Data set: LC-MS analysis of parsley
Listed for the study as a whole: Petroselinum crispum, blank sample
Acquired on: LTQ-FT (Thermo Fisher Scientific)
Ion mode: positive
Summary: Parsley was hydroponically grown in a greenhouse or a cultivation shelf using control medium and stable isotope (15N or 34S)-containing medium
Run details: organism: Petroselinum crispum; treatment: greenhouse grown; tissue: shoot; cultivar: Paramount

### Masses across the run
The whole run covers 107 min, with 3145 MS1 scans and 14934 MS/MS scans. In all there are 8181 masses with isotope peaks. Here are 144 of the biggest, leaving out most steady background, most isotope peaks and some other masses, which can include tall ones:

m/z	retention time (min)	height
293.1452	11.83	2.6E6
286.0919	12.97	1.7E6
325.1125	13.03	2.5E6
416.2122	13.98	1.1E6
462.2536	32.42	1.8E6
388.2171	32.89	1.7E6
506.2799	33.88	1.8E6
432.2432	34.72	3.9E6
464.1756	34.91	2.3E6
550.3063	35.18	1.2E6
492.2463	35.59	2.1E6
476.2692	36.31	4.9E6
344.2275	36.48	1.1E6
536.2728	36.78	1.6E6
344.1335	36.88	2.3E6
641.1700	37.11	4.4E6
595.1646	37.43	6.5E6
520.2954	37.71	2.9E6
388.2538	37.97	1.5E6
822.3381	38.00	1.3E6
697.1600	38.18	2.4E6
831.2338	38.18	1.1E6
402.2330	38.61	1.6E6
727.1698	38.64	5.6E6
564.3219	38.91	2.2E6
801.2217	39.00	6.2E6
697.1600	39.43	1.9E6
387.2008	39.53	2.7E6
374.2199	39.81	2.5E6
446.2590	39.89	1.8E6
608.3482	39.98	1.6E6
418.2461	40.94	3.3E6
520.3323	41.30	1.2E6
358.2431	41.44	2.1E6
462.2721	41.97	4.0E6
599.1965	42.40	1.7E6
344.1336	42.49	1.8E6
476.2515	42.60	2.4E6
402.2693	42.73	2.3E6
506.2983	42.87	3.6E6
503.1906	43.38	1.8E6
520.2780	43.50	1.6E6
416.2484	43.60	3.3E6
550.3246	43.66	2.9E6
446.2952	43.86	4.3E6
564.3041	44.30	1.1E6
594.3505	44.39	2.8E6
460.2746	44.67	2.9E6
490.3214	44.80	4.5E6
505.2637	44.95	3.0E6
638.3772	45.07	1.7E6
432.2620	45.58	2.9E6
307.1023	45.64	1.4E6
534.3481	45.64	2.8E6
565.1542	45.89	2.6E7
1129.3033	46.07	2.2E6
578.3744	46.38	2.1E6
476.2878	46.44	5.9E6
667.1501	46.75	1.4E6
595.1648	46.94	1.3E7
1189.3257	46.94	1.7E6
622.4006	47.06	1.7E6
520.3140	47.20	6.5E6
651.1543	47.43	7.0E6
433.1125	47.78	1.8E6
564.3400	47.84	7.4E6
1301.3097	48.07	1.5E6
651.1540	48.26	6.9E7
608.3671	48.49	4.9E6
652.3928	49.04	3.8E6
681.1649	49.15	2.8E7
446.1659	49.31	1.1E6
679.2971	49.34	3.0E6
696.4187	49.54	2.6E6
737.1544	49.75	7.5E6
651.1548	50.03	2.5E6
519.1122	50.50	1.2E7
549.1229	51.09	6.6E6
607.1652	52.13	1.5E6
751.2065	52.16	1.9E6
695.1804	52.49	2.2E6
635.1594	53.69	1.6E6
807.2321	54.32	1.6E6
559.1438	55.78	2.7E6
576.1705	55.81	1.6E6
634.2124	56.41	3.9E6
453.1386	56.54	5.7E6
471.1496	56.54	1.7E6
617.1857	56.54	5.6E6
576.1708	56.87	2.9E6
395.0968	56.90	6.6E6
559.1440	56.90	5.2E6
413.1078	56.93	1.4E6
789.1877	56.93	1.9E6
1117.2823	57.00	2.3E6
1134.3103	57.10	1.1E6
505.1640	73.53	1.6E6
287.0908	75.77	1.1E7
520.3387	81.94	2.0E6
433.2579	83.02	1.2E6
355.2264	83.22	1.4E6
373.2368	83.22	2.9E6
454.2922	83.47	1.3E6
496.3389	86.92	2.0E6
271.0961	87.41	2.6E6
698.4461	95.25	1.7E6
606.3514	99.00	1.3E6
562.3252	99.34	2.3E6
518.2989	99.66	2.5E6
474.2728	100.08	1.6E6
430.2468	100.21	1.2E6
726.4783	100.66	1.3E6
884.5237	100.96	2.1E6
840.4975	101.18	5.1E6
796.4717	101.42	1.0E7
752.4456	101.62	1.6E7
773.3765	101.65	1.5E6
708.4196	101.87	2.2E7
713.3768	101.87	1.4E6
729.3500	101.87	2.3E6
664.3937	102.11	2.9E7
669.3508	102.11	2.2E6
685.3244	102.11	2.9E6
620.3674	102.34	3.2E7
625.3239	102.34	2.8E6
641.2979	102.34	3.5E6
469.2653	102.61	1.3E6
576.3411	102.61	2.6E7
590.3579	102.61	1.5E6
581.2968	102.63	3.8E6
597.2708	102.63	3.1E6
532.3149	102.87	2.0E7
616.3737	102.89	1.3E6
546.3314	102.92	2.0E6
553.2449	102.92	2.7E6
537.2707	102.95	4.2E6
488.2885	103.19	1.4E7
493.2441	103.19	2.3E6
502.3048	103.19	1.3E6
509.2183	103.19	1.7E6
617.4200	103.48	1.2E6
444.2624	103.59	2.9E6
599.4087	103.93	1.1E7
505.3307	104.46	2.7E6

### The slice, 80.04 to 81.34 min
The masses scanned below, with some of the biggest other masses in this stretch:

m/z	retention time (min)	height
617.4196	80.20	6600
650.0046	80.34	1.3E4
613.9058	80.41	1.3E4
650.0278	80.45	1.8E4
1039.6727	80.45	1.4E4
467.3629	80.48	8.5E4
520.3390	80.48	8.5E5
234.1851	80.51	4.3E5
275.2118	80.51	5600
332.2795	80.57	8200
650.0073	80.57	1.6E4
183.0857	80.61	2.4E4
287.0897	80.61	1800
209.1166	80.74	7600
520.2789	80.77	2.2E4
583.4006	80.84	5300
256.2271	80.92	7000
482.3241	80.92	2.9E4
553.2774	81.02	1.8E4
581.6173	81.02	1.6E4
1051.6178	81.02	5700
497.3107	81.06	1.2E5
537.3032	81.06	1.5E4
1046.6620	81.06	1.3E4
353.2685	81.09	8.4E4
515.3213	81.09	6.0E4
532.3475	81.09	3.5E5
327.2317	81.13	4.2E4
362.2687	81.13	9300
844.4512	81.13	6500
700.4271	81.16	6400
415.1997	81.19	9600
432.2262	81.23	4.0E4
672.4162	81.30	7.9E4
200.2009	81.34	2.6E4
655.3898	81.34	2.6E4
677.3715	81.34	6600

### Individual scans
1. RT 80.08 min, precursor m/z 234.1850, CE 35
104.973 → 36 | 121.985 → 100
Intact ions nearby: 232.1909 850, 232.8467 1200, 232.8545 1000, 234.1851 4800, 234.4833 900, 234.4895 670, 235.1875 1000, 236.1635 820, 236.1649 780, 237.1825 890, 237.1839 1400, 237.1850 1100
The ion is C15H24NO+. This scan alone may not settle the call. Much of the strong signal is not assigned to this ion.

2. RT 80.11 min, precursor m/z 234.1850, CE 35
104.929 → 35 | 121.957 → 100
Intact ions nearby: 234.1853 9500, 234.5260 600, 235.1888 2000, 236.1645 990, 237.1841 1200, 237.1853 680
The ion is C15H24NO+. This scan alone may not settle the call. Much of the strong signal is not assigned to this ion.

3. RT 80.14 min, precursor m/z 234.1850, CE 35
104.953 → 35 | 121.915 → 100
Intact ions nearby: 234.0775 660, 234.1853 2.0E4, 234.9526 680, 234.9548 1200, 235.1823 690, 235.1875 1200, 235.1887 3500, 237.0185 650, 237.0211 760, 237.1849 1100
The ion is C15H24NO+. This scan alone may not settle the call. Much of the strong signal is not assigned to this ion.

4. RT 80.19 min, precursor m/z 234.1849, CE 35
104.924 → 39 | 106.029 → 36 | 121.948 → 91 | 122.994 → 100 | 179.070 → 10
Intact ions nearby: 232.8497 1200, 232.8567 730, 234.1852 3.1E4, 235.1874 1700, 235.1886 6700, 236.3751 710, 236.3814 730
Best ion formula, uncertain: C15H24NO+. Much of the strong signal is not assigned to this ion.

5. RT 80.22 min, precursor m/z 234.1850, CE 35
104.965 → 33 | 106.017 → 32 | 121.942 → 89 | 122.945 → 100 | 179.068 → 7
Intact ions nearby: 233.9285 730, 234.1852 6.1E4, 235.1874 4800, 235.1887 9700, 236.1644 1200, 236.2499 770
Best ion formula, uncertain: C15H24NO+. Much of the strong signal is not assigned to this ion.

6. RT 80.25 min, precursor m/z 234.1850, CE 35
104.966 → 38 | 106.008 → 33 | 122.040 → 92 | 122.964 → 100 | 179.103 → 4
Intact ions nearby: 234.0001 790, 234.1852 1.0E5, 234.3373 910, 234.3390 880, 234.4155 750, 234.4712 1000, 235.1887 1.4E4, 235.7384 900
Best ion formula, uncertain: C15H24NO+. Much of the strong signal is not assigned to this ion.

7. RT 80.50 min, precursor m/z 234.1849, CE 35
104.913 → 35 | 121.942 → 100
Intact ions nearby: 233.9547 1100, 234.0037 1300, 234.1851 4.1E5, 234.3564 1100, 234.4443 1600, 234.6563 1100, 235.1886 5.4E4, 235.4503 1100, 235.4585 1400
The ion is C15H24NO+. This scan alone may not settle the call. Much of the strong signal is not assigned to this ion.

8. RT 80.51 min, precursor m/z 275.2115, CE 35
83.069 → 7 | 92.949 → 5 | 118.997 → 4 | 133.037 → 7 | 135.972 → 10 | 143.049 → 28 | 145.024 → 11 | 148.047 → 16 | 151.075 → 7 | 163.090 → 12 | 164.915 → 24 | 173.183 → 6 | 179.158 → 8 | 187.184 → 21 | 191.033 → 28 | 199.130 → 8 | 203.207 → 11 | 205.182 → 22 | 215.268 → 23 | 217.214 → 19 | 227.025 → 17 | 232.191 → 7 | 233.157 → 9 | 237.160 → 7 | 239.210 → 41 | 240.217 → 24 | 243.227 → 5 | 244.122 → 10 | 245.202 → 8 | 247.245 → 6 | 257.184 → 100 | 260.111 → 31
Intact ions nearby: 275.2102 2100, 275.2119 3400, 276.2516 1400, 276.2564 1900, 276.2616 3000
Best ion formula, uncertain: C17H27N2O+. Another ion of the same compound would help confirm this. Much of the strong signal is not assigned to this ion.

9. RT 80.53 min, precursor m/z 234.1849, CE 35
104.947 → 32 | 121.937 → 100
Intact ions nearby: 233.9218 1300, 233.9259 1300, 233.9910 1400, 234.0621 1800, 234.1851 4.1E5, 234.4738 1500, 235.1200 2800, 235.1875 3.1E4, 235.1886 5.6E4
Best ion formula, uncertain: C15H24NO+. Much of the strong signal is not assigned to this ion.

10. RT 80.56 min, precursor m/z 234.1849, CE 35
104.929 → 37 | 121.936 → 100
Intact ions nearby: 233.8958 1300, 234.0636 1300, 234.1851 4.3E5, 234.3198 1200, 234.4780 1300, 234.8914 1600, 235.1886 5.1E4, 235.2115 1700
The ion is C15H24NO+. This scan alone may not settle the call. Much of the strong signal is not assigned to this ion.

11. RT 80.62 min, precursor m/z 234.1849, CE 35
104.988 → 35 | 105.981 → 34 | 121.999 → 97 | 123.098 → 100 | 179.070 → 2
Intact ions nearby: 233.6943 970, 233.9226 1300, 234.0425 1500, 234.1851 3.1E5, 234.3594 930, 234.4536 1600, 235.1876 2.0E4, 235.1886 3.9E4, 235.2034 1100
The ion is C15H24NO+. This scan alone may not settle the call. Much of the strong signal is not assigned to this ion.

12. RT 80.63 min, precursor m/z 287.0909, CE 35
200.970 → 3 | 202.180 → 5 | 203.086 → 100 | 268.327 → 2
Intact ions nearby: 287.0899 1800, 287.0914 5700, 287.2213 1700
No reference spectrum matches. Ranked ion formulas (unconfirmed): C16H15O5+ 0.86. Top candidate: [M+H]+ of C16H14O5.

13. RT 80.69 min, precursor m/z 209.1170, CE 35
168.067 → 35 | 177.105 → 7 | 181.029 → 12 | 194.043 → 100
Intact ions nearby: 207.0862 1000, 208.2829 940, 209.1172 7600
Best ion formula, uncertain: C12H17O3+. Much of the strong signal is not assigned to this ion.

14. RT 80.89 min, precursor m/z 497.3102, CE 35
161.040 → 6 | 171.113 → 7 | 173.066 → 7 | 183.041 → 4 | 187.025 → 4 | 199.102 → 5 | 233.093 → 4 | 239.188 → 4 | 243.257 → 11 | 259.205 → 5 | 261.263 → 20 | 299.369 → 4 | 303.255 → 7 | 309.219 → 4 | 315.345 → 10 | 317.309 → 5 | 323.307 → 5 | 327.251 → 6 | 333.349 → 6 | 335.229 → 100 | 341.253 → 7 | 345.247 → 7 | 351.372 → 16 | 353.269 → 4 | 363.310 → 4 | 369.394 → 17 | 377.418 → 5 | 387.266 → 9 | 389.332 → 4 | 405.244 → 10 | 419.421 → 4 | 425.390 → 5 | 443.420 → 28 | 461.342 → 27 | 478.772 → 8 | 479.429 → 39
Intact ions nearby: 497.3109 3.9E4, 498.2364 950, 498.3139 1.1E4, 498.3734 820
Best ion formula, uncertain: C27H45O8+. This scan alone may not settle the call. Much of the strong signal is not assigned to this ion.

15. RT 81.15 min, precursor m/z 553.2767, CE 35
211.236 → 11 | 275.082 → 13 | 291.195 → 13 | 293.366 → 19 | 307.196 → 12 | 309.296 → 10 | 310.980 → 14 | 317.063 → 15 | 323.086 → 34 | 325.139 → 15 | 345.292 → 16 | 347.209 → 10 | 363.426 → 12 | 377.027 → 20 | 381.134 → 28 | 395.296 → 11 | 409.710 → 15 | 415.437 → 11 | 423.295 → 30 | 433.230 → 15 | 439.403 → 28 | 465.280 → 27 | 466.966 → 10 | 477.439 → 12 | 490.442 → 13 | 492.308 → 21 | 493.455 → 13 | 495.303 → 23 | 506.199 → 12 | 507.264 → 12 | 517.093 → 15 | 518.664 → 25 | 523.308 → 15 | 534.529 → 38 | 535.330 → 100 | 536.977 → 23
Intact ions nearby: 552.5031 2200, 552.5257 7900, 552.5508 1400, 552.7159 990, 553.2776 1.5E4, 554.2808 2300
Best ion formula, uncertain: C27H46KO9+. Another ion of the same compound would help confirm this. Much of the strong signal is not assigned to this ion.

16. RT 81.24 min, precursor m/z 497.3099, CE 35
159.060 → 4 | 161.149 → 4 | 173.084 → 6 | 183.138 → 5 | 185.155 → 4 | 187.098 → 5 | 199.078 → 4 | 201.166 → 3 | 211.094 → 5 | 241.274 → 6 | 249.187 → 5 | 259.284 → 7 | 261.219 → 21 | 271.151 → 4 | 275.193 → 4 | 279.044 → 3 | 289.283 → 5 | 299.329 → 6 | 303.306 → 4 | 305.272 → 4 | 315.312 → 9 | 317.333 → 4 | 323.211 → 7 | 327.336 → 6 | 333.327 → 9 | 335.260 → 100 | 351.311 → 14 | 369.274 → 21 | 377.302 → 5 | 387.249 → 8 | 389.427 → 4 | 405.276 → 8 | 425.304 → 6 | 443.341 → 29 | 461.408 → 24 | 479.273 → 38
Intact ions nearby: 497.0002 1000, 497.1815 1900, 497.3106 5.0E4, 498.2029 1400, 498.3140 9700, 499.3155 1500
Best ion formula, uncertain: C27H45O8+. This scan alone may not settle the call.

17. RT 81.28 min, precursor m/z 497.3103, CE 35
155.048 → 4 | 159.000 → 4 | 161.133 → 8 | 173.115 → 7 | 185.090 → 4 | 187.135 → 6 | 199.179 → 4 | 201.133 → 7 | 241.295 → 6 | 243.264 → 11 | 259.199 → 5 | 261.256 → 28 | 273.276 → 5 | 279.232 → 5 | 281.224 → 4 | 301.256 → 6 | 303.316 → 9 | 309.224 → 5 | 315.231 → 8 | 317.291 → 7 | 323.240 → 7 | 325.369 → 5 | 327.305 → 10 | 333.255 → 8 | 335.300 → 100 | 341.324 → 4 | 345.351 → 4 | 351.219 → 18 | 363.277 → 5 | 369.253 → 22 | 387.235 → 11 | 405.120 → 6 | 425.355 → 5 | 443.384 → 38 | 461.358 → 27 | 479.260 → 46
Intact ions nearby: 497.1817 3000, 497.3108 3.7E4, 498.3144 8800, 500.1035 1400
Best ion formula, uncertain: C27H45O8+. This scan alone may not settle the call.

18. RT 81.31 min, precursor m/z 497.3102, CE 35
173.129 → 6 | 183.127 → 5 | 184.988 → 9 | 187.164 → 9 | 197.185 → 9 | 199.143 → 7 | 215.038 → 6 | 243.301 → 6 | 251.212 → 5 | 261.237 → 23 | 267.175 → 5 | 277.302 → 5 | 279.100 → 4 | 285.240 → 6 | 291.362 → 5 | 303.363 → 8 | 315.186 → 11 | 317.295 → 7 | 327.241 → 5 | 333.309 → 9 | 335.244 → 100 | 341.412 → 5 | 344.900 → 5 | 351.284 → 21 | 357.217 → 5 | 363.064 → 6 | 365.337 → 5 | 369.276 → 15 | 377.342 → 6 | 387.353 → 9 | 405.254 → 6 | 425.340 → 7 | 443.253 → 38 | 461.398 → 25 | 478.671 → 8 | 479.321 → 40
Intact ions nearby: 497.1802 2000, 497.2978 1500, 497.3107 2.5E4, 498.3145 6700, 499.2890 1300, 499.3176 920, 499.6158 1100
Best ion formula, uncertain: C27H45O8+. This scan alone may not settle the call. Much of the strong signal is not assigned to this ion.

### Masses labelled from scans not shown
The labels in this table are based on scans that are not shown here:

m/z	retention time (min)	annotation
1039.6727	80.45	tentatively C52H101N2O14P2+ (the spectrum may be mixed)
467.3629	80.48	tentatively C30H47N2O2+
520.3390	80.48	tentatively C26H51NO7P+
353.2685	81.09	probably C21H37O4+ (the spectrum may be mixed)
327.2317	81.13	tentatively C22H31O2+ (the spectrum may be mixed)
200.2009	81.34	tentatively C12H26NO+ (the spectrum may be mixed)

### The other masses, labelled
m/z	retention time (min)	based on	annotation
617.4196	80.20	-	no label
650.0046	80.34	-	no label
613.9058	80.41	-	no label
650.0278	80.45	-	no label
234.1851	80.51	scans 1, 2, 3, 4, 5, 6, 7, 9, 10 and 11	probably C15H24NO+ (the spectrum may be mixed)
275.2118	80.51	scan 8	tentatively C17H27N2O+ (the spectrum may be mixed)
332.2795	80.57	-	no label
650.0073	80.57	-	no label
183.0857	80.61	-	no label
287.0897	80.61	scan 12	no label
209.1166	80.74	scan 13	tentatively C12H17O3+ (the spectrum may be mixed)
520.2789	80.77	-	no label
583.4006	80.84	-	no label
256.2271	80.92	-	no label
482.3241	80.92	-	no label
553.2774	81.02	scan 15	tentatively C27H46KO9+ (the spectrum may be mixed), which with 515.3213, 537.3032, 532.3475, 1051.6178 and 1046.6620 fits [M+K]+ of C27H46O9
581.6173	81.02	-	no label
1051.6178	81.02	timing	probably [2M+Na]+ of the molecule that gives 553.2774 (tentatively C27H46O9)
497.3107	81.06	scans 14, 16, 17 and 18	tentatively C27H45O8+ (the spectrum may be mixed)
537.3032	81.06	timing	probably [M+Na]+ of the molecule that gives 553.2774 (tentatively C27H46O9)
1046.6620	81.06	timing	probably [2M+NH4]+ of the molecule that gives 553.2774 (tentatively C27H46O9)
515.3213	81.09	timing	probably [M+H]+ of the molecule that gives 553.2774 (tentatively C27H46O9)
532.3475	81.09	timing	probably [M+NH4]+ of the molecule that gives 553.2774 (tentatively C27H46O9)
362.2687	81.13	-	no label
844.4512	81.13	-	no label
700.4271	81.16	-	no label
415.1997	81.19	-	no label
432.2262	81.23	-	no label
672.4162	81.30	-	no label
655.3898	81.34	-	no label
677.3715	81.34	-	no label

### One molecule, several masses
- At 81.02 min, 6 masses probably come from one molecule, C27H46O9: 553.2774 [M+K]+, 515.3213 [M+H]+, 537.3032 [M+Na]+, 532.3475 [M+NH4]+, 1051.6178 [2M+Na]+ and 1046.6620 [2M+NH4]+.